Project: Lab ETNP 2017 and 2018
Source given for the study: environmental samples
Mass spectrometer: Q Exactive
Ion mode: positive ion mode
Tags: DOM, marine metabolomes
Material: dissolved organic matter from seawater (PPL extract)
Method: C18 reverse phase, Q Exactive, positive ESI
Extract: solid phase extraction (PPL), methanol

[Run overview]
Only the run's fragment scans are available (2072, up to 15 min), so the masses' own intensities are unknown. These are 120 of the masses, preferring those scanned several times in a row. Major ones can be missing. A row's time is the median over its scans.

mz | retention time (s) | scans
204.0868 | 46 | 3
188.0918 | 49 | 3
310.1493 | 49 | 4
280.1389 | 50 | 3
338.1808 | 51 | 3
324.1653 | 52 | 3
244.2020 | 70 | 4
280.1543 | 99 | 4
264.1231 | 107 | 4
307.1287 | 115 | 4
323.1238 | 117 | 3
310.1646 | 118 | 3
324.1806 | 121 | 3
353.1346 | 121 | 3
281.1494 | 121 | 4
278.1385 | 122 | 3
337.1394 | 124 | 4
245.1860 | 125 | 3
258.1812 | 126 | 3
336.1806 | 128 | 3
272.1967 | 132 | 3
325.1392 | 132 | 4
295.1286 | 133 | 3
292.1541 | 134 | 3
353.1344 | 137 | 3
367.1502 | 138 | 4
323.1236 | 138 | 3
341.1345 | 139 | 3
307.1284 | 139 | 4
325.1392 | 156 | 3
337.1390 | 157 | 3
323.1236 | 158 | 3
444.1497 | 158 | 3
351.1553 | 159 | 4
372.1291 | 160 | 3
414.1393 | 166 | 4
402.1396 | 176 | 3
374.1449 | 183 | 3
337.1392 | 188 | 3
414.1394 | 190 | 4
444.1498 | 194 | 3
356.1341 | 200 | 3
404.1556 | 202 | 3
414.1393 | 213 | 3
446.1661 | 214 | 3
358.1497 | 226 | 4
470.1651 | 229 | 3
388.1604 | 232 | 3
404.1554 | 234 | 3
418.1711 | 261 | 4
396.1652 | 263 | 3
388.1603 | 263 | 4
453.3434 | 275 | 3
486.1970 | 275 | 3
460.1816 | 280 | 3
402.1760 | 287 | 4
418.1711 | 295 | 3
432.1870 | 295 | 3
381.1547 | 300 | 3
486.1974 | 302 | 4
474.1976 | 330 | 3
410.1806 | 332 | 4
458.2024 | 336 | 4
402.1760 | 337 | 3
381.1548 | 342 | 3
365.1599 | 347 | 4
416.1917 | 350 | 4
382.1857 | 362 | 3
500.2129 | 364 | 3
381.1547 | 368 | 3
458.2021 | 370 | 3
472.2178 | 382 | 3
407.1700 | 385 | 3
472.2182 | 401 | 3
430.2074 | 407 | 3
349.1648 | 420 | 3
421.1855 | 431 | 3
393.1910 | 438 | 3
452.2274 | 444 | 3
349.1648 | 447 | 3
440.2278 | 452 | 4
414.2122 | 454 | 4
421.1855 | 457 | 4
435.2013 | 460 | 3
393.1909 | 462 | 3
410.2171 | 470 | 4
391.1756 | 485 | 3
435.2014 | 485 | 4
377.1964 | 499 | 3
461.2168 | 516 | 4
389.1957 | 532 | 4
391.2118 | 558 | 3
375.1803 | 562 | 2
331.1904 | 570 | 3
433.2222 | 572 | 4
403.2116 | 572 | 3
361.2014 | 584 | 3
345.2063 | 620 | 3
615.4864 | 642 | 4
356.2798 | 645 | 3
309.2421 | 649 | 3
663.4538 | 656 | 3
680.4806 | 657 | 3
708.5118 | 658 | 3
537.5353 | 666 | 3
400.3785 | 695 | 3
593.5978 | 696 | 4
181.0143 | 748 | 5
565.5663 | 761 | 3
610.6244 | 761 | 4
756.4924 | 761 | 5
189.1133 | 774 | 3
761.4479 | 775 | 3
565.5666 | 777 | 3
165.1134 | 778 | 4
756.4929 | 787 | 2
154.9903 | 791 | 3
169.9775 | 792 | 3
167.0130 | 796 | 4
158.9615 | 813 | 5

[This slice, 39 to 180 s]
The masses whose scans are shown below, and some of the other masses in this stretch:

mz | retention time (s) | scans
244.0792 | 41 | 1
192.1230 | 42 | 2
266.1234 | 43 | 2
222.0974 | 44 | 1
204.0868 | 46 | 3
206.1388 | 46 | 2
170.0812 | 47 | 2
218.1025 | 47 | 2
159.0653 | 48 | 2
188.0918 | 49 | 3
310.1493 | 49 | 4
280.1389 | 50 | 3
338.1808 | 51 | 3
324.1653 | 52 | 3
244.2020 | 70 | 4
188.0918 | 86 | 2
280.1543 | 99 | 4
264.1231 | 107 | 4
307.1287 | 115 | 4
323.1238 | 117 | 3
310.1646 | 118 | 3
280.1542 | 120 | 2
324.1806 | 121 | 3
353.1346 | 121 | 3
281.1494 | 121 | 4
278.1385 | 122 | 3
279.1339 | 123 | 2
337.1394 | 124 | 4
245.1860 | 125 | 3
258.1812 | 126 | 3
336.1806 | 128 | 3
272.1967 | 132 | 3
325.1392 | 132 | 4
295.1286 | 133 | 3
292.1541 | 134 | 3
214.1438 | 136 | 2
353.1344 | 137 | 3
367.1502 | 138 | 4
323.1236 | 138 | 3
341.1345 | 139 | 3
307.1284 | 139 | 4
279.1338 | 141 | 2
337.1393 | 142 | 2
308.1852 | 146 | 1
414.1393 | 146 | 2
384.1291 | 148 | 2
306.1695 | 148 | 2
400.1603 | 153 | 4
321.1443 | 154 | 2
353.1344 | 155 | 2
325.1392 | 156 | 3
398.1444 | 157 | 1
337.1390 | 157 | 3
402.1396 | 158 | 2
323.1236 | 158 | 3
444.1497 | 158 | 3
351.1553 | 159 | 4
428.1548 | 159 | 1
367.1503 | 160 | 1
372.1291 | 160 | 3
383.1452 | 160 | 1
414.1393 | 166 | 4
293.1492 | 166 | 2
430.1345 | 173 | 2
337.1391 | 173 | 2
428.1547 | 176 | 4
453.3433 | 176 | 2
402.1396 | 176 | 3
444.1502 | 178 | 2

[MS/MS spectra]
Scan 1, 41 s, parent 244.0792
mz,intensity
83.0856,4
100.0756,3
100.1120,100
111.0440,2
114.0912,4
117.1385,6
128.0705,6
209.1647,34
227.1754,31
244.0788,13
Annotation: Composition C8H15NNaO6+; not identified further. Another ion of the same compound would help confirm this.
Peak assignments:
- m/z 114.0912 C6H12NO+ loss of C2H3NaO5
- m/z 128.0705 C6H10NO2+ loss of C2H5NaO4
- m/z 244.0788 C8H15NNaO6+ precursor

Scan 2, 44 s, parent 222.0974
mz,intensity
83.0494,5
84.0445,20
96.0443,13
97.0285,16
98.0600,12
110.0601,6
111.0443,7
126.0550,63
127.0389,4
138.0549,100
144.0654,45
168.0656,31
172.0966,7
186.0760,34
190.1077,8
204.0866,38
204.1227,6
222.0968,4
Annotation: Likely formula C8H15NO6 ([M+H]+, ion C8H16NO6+).
Peak assignments:
- m/z 83.0494 C5H7O+ loss of C3H9NO5
- m/z 84.0445 C4H6NO+ loss of C4H10O5
- m/z 96.0443 C5H6NO+
- m/z 97.0285 C5H5O2+
- m/z 98.0600 C5H8NO+ loss of C3H8O5
- m/z 110.0601 C6H8NO+
- m/z 111.0443 C6H7O2+
- m/z 126.0550 C6H8NO2+
- m/z 127.0389 C6H7O3+
- m/z 138.0549 C7H8NO2+
- m/z 144.0654 C6H10NO3+ loss of C2H6O3
- m/z 168.0656 C8H10NO3+ loss of 3 H2O
- m/z 186.0760 C8H12NO4+ loss of 2 H2O
- m/z 204.0866 C8H14NO5+ loss of H2O
- m/z 222.0968 C8H16NO6+ precursor

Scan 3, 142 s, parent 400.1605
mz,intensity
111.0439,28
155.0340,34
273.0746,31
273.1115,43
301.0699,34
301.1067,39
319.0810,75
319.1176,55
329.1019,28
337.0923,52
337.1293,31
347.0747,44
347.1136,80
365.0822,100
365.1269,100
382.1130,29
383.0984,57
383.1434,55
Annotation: Likely formula C18H22O9 ([M+NH4]+, ion C18H26NO9+).
Peak assignments:
- m/z 111.0439 C6H7O2+
- m/z 155.0340 C7H7O4+
- m/z 273.0746 C15H13O5+
- m/z 273.1115 C16H17O4+
- m/z 301.0699 C16H13O6+
- m/z 301.1067 C17H17O5+
- m/z 319.0810 C16H15O7+
- m/z 319.1176 C17H19O6+
- m/z 329.1019 C18H17O6+
- m/z 337.0923 C16H17O8+
- m/z 337.1293 C17H21O7+ loss of CH5NO2
- m/z 347.1136 C18H19O7+ loss of 2 H2O + NH3

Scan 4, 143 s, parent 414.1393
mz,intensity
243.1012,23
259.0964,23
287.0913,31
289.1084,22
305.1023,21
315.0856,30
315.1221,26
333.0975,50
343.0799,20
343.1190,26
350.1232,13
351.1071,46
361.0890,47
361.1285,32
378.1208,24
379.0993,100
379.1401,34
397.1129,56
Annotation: Likely formula C18H20O10 ([M+NH4]+, ion C18H24NO10+).
Peak assignments:
- m/z 243.1012 C15H15O3+ loss of C3H9NO7
- m/z 259.0964 C15H15O4+ loss of C3H9NO6
- m/z 287.0913 C16H15O5+
- m/z 289.1084 C16H17O5+ loss of C2H7NO5
- m/z 305.1023 C16H17O6+ loss of C2H7NO4
- m/z 315.0856 C17H15O6+
- m/z 333.0975 C17H17O7+
- m/z 343.0799 C18H15O7+
- m/z 350.1232 C17H20NO7+ loss of CH2O2 + H2O
- m/z 351.1071 C17H19O8+ loss of CH5NO2
- m/z 397.1129 C18H21O10+ loss of NH3

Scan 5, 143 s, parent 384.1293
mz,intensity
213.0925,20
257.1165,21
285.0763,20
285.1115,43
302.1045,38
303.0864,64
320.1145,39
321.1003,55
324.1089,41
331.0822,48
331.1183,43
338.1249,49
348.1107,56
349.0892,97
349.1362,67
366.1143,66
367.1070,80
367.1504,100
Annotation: Tentative composition C17H22NO9+. This scan alone may not settle the call.

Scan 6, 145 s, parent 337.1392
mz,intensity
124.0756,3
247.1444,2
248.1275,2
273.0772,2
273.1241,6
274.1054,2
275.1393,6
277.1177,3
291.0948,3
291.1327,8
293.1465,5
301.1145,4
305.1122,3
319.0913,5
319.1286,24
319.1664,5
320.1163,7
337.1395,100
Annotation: Likely formula C16H20N2O6 ([M+H]+, ion C16H21N2O6+).
Peak assignments:
- m/z 124.0756 C7H10NO+
- m/z 247.1444 C14H19N2O2+ loss of C2H2O4
- m/z 248.1275 C14H18NO3+ loss of C2H3NO3
- m/z 273.1241 C15H17N2O3+ loss of CH2O2 + H2O
- m/z 275.1393 C15H19N2O3+ loss of CH2O3
- m/z 277.1177 C14H17N2O4+ loss of C2H4O2
- m/z 291.1327 C15H19N2O4+ loss of CH2O2
- m/z 305.1122 C15H17N2O5+ loss of CH4O
- m/z 319.1286 C16H19N2O5+ loss of H2O
- m/z 337.1395 C16H21N2O6+ precursor

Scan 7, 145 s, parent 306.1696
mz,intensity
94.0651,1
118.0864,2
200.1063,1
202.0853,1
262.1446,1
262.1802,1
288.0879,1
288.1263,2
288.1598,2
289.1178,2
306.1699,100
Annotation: Likely formula C17H23NO4 ([M+H]+, ion C17H24NO4+). This scan alone may not settle the call.
Peak assignments:
- m/z 94.0651 C6H8N+
- m/z 118.0864 C5H12NO2+ loss of C12H12O2
- m/z 200.1063 C13H14NO+ loss of C4H10O3
- m/z 202.0853 C12H12NO2+ loss of C5H12O2
- m/z 262.1446 C15H20NO3+ loss of C2H4O
- m/z 262.1802 C16H24NO2+ loss of CO2
- m/z 288.1598 C17H22NO3+ loss of H2O
- m/z 306.1699 C17H24NO4+ precursor

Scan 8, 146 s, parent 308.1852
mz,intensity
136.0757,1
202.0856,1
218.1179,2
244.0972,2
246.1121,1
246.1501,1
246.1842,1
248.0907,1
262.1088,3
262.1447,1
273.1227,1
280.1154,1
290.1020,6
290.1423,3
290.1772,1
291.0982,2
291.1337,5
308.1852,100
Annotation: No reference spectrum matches. No confident formula. By mass alone: 136.0757 C8H10NO+.

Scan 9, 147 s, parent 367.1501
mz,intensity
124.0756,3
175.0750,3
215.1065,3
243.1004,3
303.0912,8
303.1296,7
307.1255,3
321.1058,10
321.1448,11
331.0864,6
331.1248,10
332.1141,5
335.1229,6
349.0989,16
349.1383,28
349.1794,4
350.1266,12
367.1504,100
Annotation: Composition C17H23N2O7+; not identified further. This scan alone may not settle the call.

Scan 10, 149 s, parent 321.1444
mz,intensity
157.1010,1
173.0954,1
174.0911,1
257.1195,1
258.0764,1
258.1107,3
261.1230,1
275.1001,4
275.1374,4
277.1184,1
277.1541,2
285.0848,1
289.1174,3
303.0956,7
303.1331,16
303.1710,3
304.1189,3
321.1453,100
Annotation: Composition C16H21N2O5+; not identified further. This scan alone may not settle the call.
Peak assignments:
- m/z 157.1010 C12H13+ loss of C4H8N2O5
- m/z 173.0954 C12H13O+ loss of C4H8N2O4
- m/z 174.0911 C11H12NO+ loss of C5H9NO4
- m/z 258.0764 C14H12NO4+
- m/z 261.1230 C14H17N2O3+ loss of C2H4O2
- m/z 277.1184 C14H17N2O4+ loss of C2H4O
- m/z 277.1541 C15H21N2O3+ loss of CO2
- m/z 289.1174 C15H17N2O4+ loss of CH4O
- m/z 303.1331 C16H19N2O4+ loss of H2O
- m/z 304.1189 C16H18NO5+ loss of NH3
- m/z 321.1453 C16H21N2O5+ precursor

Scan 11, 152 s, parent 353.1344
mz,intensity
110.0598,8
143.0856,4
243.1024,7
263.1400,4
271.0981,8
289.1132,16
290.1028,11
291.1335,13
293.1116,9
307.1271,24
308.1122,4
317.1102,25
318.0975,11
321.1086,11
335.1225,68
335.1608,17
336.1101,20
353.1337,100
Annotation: Tentative composition C16H21N2O7+.
Peak assignments:
- m/z 110.0598 C6H8NO+
- m/z 143.0856 C11H11+
- m/z 243.1024 C15H15O3+ loss of CH6N2O4
- m/z 263.1400 C14H19N2O3+ loss of C2H2O4
- m/z 290.1028 C15H16NO5+ loss of CH5NO2
- m/z 291.1335 C15H19N2O4+ loss of CH2O3
- m/z 308.1122 C15H18NO6+ loss of CH3NO
- m/z 318.0975 C16H16NO6+ loss of H2O + NH3
- m/z 321.1086 C15H17N2O6+ loss of CH4O
- m/z 335.1225 C16H19N2O6+ loss of H2O
- m/z 353.1337 C16H21N2O7+ precursor

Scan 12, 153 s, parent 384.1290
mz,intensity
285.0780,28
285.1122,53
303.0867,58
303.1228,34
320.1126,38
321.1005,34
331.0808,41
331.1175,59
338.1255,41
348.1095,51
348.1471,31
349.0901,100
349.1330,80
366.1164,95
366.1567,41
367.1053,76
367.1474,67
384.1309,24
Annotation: Tentative composition C17H22NO9+.
Peak assignments:
- m/z 303.0867 C16H15O6+
- m/z 320.1126 C16H18NO6+ loss of CH2O2 + H2O
- m/z 331.0808 C17H15O7+ loss of 2 H2O + NH3
- m/z 348.1095 C17H18NO7+ loss of 2 H2O
- m/z 349.0901 C17H17O8+ loss of H2O + NH3
- m/z 366.1164 C17H20NO8+ loss of H2O
- m/z 384.1309 C17H22NO9+ precursor

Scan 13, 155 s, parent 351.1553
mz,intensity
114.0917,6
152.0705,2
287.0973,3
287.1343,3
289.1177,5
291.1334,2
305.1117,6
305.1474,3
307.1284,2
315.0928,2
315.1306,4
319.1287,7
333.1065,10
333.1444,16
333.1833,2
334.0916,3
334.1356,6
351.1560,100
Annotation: Tentative composition C17H23N2O6+.
Peak assignments:
- m/z 114.0917 C6H12NO+
- m/z 152.0705 C8H10NO2+ loss of C9H13NO4
- m/z 289.1177 C15H17N2O4+ loss of C2H6O2
- m/z 291.1334 C15H19N2O4+ loss of C2H4O2
- m/z 305.1117 C15H17N2O5+ loss of C2H6O
- m/z 307.1284 C15H19N2O5+ loss of C2H4O
- m/z 319.1287 C16H19N2O5+ loss of CH4O
- m/z 333.1444 C17H21N2O5+ loss of H2O
- m/z 351.1560 C17H23N2O6+ precursor

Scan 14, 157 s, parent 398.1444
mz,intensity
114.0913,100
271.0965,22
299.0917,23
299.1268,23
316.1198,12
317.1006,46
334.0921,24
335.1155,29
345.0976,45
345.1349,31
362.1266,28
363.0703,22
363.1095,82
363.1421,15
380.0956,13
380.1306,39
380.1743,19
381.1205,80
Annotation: Composition C18H24NO9+; not identified further. This scan alone may not settle the call.

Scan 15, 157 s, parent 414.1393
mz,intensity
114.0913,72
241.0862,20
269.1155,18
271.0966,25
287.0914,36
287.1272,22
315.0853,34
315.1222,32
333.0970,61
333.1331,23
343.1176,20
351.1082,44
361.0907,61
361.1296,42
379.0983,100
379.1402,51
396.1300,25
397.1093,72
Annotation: Composition C18H24NO10+; not identified further.
Peak assignments:
- m/z 241.0862 C15H13O3+
- m/z 271.0966 C16H15O4+
- m/z 287.0914 C16H15O5+
- m/z 287.1272 C17H19O4+ loss of CH5NO6
- m/z 315.0853 C17H15O6+
- m/z 333.0970 C17H17O7+
- m/z 351.1082 C17H19O8+ loss of CH5NO2
- m/z 361.0907 C18H17O8+ loss of 2 H2O + NH3
- m/z 396.1300 C18H22NO9+ loss of H2O

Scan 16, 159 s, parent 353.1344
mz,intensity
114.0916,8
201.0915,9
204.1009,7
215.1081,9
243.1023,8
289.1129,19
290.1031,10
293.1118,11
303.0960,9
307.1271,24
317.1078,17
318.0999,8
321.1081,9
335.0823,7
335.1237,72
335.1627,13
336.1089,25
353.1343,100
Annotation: Tentative composition C16H21N2O7+.
Peak assignments:
- m/z 114.0916 C6H12NO+
- m/z 201.0915 C13H13O2+ loss of C3H8N2O5
- m/z 204.1009 C12H14NO2+ loss of C4H7NO5
- m/z 243.1023 C15H15O3+ loss of CH6N2O4
- m/z 290.1031 C15H16NO5+ loss of CH5NO2
- m/z 293.1118 C14H17N2O5+ loss of C2H4O2
- m/z 303.0960 C15H15N2O5+
- m/z 321.1081 C15H17N2O6+ loss of CH4O
- m/z 335.1237 C16H19N2O6+ loss of H2O
- m/z 336.1089 C16H18NO7+ loss of NH3
- m/z 353.1343 C16H21N2O7+ precursor

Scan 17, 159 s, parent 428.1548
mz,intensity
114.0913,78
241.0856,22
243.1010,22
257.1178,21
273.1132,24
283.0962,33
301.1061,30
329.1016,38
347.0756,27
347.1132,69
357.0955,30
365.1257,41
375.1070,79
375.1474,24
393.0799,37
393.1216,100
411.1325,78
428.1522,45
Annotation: Composition C19H26NO10+; not identified further.
Peak assignments:
- m/z 243.1010 C15H15O3+ loss of C4H11NO7
- m/z 257.1178 C16H17O3+ loss of C3H9NO7
- m/z 273.1132 C16H17O4+ loss of C3H9NO6
- m/z 283.0962 C17H15O4+
- m/z 301.1061 C17H17O5+
- m/z 329.1016 C18H17O6+
- m/z 347.0756 C17H15O8+
- m/z 347.1132 C18H19O7+
- m/z 357.0955 C19H17O7+
- m/z 375.1070 C19H19O8+ loss of 2 H2O + NH3
- m/z 428.1522 C19H26NO10+ precursor

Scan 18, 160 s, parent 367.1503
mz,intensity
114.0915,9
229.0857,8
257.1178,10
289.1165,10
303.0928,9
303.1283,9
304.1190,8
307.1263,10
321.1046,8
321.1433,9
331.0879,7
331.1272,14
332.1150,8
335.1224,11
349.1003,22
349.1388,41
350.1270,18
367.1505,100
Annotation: Tentative composition C17H23N2O7+. Another ion of the same compound would help confirm this.
Peak assignments:
- m/z 114.0915 C6H12NO+
- m/z 229.0857 C14H13O3+ loss of C3H10N2O4
- m/z 257.1178 C16H17O3+ loss of CH6N2O4
- m/z 289.1165 C12H19NO7+•
- m/z 304.1190 C16H18NO5+ loss of CH5NO2
- m/z 321.1433 C16H21N2O5+ loss of CH2O2
- m/z 331.1272 C17H19N2O5+ loss of 2 H2O
- m/z 335.1224 C16H19N2O6+ loss of CH4O
- m/z 349.1388 C17H21N2O6+ loss of H2O
- m/z 367.1505 C17H23N2O7+ precursor

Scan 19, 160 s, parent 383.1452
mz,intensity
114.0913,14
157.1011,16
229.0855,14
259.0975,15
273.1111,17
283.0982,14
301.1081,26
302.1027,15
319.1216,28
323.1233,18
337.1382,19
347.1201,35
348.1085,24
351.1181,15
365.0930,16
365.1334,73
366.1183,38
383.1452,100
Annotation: Tentative composition C17H23N2O8+.
Peak assignments:
- m/z 114.0913 C6H12NO+
- m/z 157.1011 C12H13+
- m/z 229.0855 C14H13O3+ loss of C3H10N2O5
- m/z 259.0975 C15H15O4+ loss of C2H8N2O4
- m/z 273.1111 C16H17O4+ loss of CH6N2O4
- m/z 302.1027 C16H16NO5+
- m/z 323.1233 C15H19N2O6+ loss of C2H4O2
- m/z 337.1382 C16H21N2O6+ loss of CH2O2
- m/z 348.1085 C17H18NO7+ loss of H2O + NH3
- m/z 351.1181 C16H19N2O7+ loss of CH4O
- m/z 365.1334 C17H21N2O7+ loss of H2O
- m/z 366.1183 C17H20NO8+ loss of NH3
- m/z 383.1452 C17H23N2O8+ precursor

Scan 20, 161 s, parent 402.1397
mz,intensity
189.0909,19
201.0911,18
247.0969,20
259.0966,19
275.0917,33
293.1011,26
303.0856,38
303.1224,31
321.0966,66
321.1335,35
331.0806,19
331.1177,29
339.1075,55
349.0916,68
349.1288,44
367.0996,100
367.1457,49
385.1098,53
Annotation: Likely formula C17H20O10 ([M+NH4]+, ion C17H24NO10+).
Peak assignments:
- m/z 189.0909 C12H13O2+
- m/z 201.0911 C13H13O2+
- m/z 247.0969 C14H15O4+ loss of C3H9NO6
- m/z 259.0966 C15H15O4+
- m/z 275.0917 C15H15O5+
- m/z 293.1011 C15H17O6+ loss of C2H7NO4
- m/z 303.0856 C16H15O6+
- m/z 321.0966 C16H17O7+
- m/z 331.0806 C17H15O7+
- m/z 339.1075 C16H19O8+ loss of CH5NO2
- m/z 349.0916 C17H17O8+ loss of 2 H2O + NH3

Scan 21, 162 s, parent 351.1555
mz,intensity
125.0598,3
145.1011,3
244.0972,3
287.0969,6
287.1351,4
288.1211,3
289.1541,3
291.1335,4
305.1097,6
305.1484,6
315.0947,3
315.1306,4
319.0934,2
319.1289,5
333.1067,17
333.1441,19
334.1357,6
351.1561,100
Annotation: Tentative composition C17H23N2O6+. This scan alone may not settle the call.
Peak assignments:
- m/z 125.0598 C7H9O2+
- m/z 145.1011 C11H13+
- m/z 244.0972 C14H14NO3+ loss of C3H9NO3
- m/z 287.1351 C13H21NO6+•
- m/z 289.1541 C16H21N2O3+ loss of CH2O3
- m/z 291.1335 C15H19N2O4+ loss of C2H4O2
- m/z 305.1484 C16H21N2O4+ loss of CH2O2
- m/z 319.1289 C16H19N2O5+ loss of CH4O
- m/z 333.1441 C17H21N2O5+ loss of H2O
- m/z 351.1561 C17H23N2O6+ precursor

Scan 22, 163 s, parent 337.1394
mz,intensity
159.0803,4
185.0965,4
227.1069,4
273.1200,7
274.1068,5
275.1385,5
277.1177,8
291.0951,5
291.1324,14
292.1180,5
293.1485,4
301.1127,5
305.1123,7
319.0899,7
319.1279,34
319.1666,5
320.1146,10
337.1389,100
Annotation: Tentative composition C16H21N2O6+.
Peak assignments:
- m/z 159.0803 C11H11O+ loss of C5H10N2O5
- m/z 185.0965 C13H13O+ loss of C3H8N2O5
- m/z 227.1069 C15H15O2+ loss of CH6N2O4
- m/z 273.1200 C12H19NO6+•
- m/z 274.1068 C15H16NO4+ loss of CH5NO2
- m/z 275.1385 C15H19N2O3+ loss of CH2O3
- m/z 277.1177 C14H17N2O4+ loss of C2H4O2
- m/z 292.1180 C15H18NO5+ loss of CH3NO
- m/z 293.1485 C15H21N2O4+ loss of CO2
- m/z 305.1123 C15H17N2O5+ loss of CH4O
- m/z 319.1279 C16H19N2O5+ loss of H2O
- m/z 337.1389 C16H21N2O6+ precursor

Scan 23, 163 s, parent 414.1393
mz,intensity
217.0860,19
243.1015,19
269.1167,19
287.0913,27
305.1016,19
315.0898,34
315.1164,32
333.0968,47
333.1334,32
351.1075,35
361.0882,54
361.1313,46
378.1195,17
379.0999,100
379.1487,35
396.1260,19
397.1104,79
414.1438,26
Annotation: Likely formula C18H20O10 ([M+NH4]+, ion C18H24NO10+).

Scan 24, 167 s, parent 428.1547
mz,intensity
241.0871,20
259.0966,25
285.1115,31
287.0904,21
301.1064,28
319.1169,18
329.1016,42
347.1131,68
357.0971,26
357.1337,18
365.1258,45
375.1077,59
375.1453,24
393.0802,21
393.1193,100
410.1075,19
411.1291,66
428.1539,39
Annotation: Likely formula C19H22O10 ([M+NH4]+, ion C19H26NO10+).
Peak assignments:
- m/z 259.0966 C15H15O4+ loss of C4H11NO6
- m/z 285.1115 C17H17O4+
- m/z 287.0904 C16H15O5+
- m/z 301.1064 C17H17O5+
- m/z 319.1169 C17H19O6+ loss of C2H7NO4
- m/z 329.1016 C18H17O6+
- m/z 347.1131 C18H19O7+
- m/z 357.0971 C19H17O7+
- m/z 375.1077 C19H19O8+ loss of 2 H2O + NH3
- m/z 393.1193 C19H21O9+ loss of H2O + NH3
- m/z 411.1291 C19H23O10+ loss of NH3
- m/z 428.1539 C19H26NO10+ precursor

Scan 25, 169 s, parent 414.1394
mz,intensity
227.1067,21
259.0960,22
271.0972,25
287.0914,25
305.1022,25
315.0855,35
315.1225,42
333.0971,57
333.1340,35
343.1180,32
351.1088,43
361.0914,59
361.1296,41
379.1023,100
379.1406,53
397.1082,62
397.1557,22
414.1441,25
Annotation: Likely formula C18H20O10 ([M+NH4]+, ion C18H24NO10+).
Peak assignments:
- m/z 227.1067 C15H15O2+ loss of C3H9NO8
- m/z 259.0960 C15H15O4+ loss of C3H9NO6
- m/z 271.0972 C16H15O4+
- m/z 287.0914 C16H15O5+
- m/z 305.1022 C16H17O6+ loss of C2H7NO4
- m/z 315.0855 C17H15O6+
- m/z 333.0971 C17H17O7+
- m/z 351.1088 C17H19O8+ loss of CH5NO2
- m/z 361.0914 C18H17O8+ loss of 2 H2O + NH3
- m/z 379.1023 C18H19O9+ loss of H2O + NH3
- m/z 414.1441 C18H24NO10+ precursor

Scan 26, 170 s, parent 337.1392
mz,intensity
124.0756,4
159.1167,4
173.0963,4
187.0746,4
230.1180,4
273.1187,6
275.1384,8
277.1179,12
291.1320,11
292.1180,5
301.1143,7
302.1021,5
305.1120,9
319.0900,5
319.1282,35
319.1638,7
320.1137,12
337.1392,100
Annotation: Tentative composition C16H21N2O6+.
Peak assignments:
- m/z 124.0756 C7H10NO+
- m/z 159.1167 C12H15+ loss of C4H6N2O6
- m/z 173.0963 C12H13O+ loss of C4H8N2O5
- m/z 187.0746 C12H11O2+ loss of C4H10N2O4
- m/z 230.1180 C14H16NO2+ loss of C2H5NO4
- m/z 275.1384 C15H19N2O3+ loss of CH2O3
- m/z 277.1179 C14H17N2O4+ loss of C2H4O2
- m/z 292.1180 C15H18NO5+ loss of CH3NO
- m/z 302.1021 C16H16NO5+ loss of H2O + NH3
- m/z 305.1120 C15H17N2O5+ loss of CH4O
- m/z 319.1282 C16H19N2O5+ loss of H2O
- m/z 320.1137 C16H18NO6+ loss of NH3
- m/z 337.1392 C16H21N2O6+ precursor

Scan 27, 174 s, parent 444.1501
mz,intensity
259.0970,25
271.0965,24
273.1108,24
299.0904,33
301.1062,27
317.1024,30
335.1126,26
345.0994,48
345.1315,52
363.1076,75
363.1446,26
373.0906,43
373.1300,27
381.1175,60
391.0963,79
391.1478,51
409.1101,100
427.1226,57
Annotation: Composition C19H26NO11+; not identified further.
Peak assignments:
- m/z 259.0970 C15H15O4+ loss of C4H11NO7
- m/z 271.0965 C16H15O4+
- m/z 273.1108 C16H17O4+ loss of C3H9NO7
- m/z 299.0904 C17H15O5+
- m/z 301.1062 C17H17O5+
- m/z 317.1024 C17H17O6+
- m/z 335.1126 C17H19O7+ loss of C2H7NO4
- m/z 363.1076 C18H19O8+
- m/z 373.0906 C19H17O8+
- m/z 381.1175 C18H21O9+ loss of CH5NO2
- m/z 391.1478 C16H25NO10+•
- m/z 427.1226 C19H23O11+ loss of NH3

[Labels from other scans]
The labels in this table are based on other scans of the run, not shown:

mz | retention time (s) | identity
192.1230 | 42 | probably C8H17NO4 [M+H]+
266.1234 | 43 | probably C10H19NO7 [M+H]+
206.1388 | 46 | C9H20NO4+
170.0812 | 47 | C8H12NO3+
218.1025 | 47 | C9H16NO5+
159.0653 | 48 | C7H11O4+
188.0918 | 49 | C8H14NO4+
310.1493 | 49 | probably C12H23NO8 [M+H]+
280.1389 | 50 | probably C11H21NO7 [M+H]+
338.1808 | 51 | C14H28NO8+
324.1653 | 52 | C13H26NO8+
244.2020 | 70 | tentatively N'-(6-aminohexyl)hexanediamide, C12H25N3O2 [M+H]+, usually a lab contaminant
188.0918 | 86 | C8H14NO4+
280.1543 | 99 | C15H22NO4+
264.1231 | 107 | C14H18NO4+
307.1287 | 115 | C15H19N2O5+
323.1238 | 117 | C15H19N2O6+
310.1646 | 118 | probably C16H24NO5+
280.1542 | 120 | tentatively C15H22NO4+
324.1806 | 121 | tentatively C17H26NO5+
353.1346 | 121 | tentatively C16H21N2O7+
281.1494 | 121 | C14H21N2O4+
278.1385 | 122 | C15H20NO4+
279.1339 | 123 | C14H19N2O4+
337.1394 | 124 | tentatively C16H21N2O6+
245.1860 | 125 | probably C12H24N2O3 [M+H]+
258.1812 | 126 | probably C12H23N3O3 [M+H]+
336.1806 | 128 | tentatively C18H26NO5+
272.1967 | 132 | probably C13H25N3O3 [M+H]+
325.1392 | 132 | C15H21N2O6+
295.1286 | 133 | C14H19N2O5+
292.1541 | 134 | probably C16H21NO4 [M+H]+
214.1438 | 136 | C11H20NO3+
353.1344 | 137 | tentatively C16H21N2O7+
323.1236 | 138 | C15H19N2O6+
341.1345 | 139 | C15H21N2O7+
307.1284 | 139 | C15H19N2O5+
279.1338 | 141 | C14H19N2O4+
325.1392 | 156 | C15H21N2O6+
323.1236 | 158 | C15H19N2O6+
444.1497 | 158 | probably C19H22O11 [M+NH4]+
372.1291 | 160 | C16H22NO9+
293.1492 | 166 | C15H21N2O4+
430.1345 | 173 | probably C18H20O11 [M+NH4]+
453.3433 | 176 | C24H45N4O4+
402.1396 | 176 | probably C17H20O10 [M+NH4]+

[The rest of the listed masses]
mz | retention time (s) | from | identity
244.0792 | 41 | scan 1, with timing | probably [M+Na]+ of the molecule that gives 222.0974 (C8H15NO6)
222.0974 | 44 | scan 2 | probably C8H15NO6 [M+H]+
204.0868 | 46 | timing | probably [M+H-H2O]+ of the molecule that gives 222.0974 (C8H15NO6)
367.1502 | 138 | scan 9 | probably C17H23N2O7+
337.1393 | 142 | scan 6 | probably C16H20N2O6 [M+H]+
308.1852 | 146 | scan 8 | unassigned
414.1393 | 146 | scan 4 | probably C18H20O10 [M+NH4]+
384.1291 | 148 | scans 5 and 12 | tentatively C17H22NO9+
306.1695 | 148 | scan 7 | probably C17H23NO4 [M+H]+
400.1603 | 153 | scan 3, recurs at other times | probably C18H22O9 [M+NH4]+ (perhaps background, or a peak's tail)
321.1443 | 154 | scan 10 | probably C16H21N2O5+
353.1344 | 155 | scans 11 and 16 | tentatively C16H21N2O7+
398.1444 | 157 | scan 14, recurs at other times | probably C18H24NO9+ (perhaps background, or a peak's tail)
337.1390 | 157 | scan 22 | tentatively C16H21N2O6+
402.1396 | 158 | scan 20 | probably C17H20O10 [M+NH4]+
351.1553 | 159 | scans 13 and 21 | tentatively C17H23N2O6+
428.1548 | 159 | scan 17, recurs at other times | C19H26NO10+ (perhaps background, or a peak's tail)
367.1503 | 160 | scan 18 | tentatively C17H23N2O7+
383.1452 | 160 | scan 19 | tentatively C17H23N2O8+
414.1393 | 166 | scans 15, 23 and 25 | probably C18H20O10 [M+NH4]+
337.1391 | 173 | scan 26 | tentatively C16H21N2O6+
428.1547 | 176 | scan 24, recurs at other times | probably C19H22O10 [M+NH4]+ (perhaps background, or a peak's tail)
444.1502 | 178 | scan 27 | C19H26NO11+

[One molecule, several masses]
- At 44 s, 3 masses probably come from one molecule, C8H15NO6: 222.0974 [M+H]+, 244.0792 [M+Na]+ and 204.0868 [M+H-H2O]+.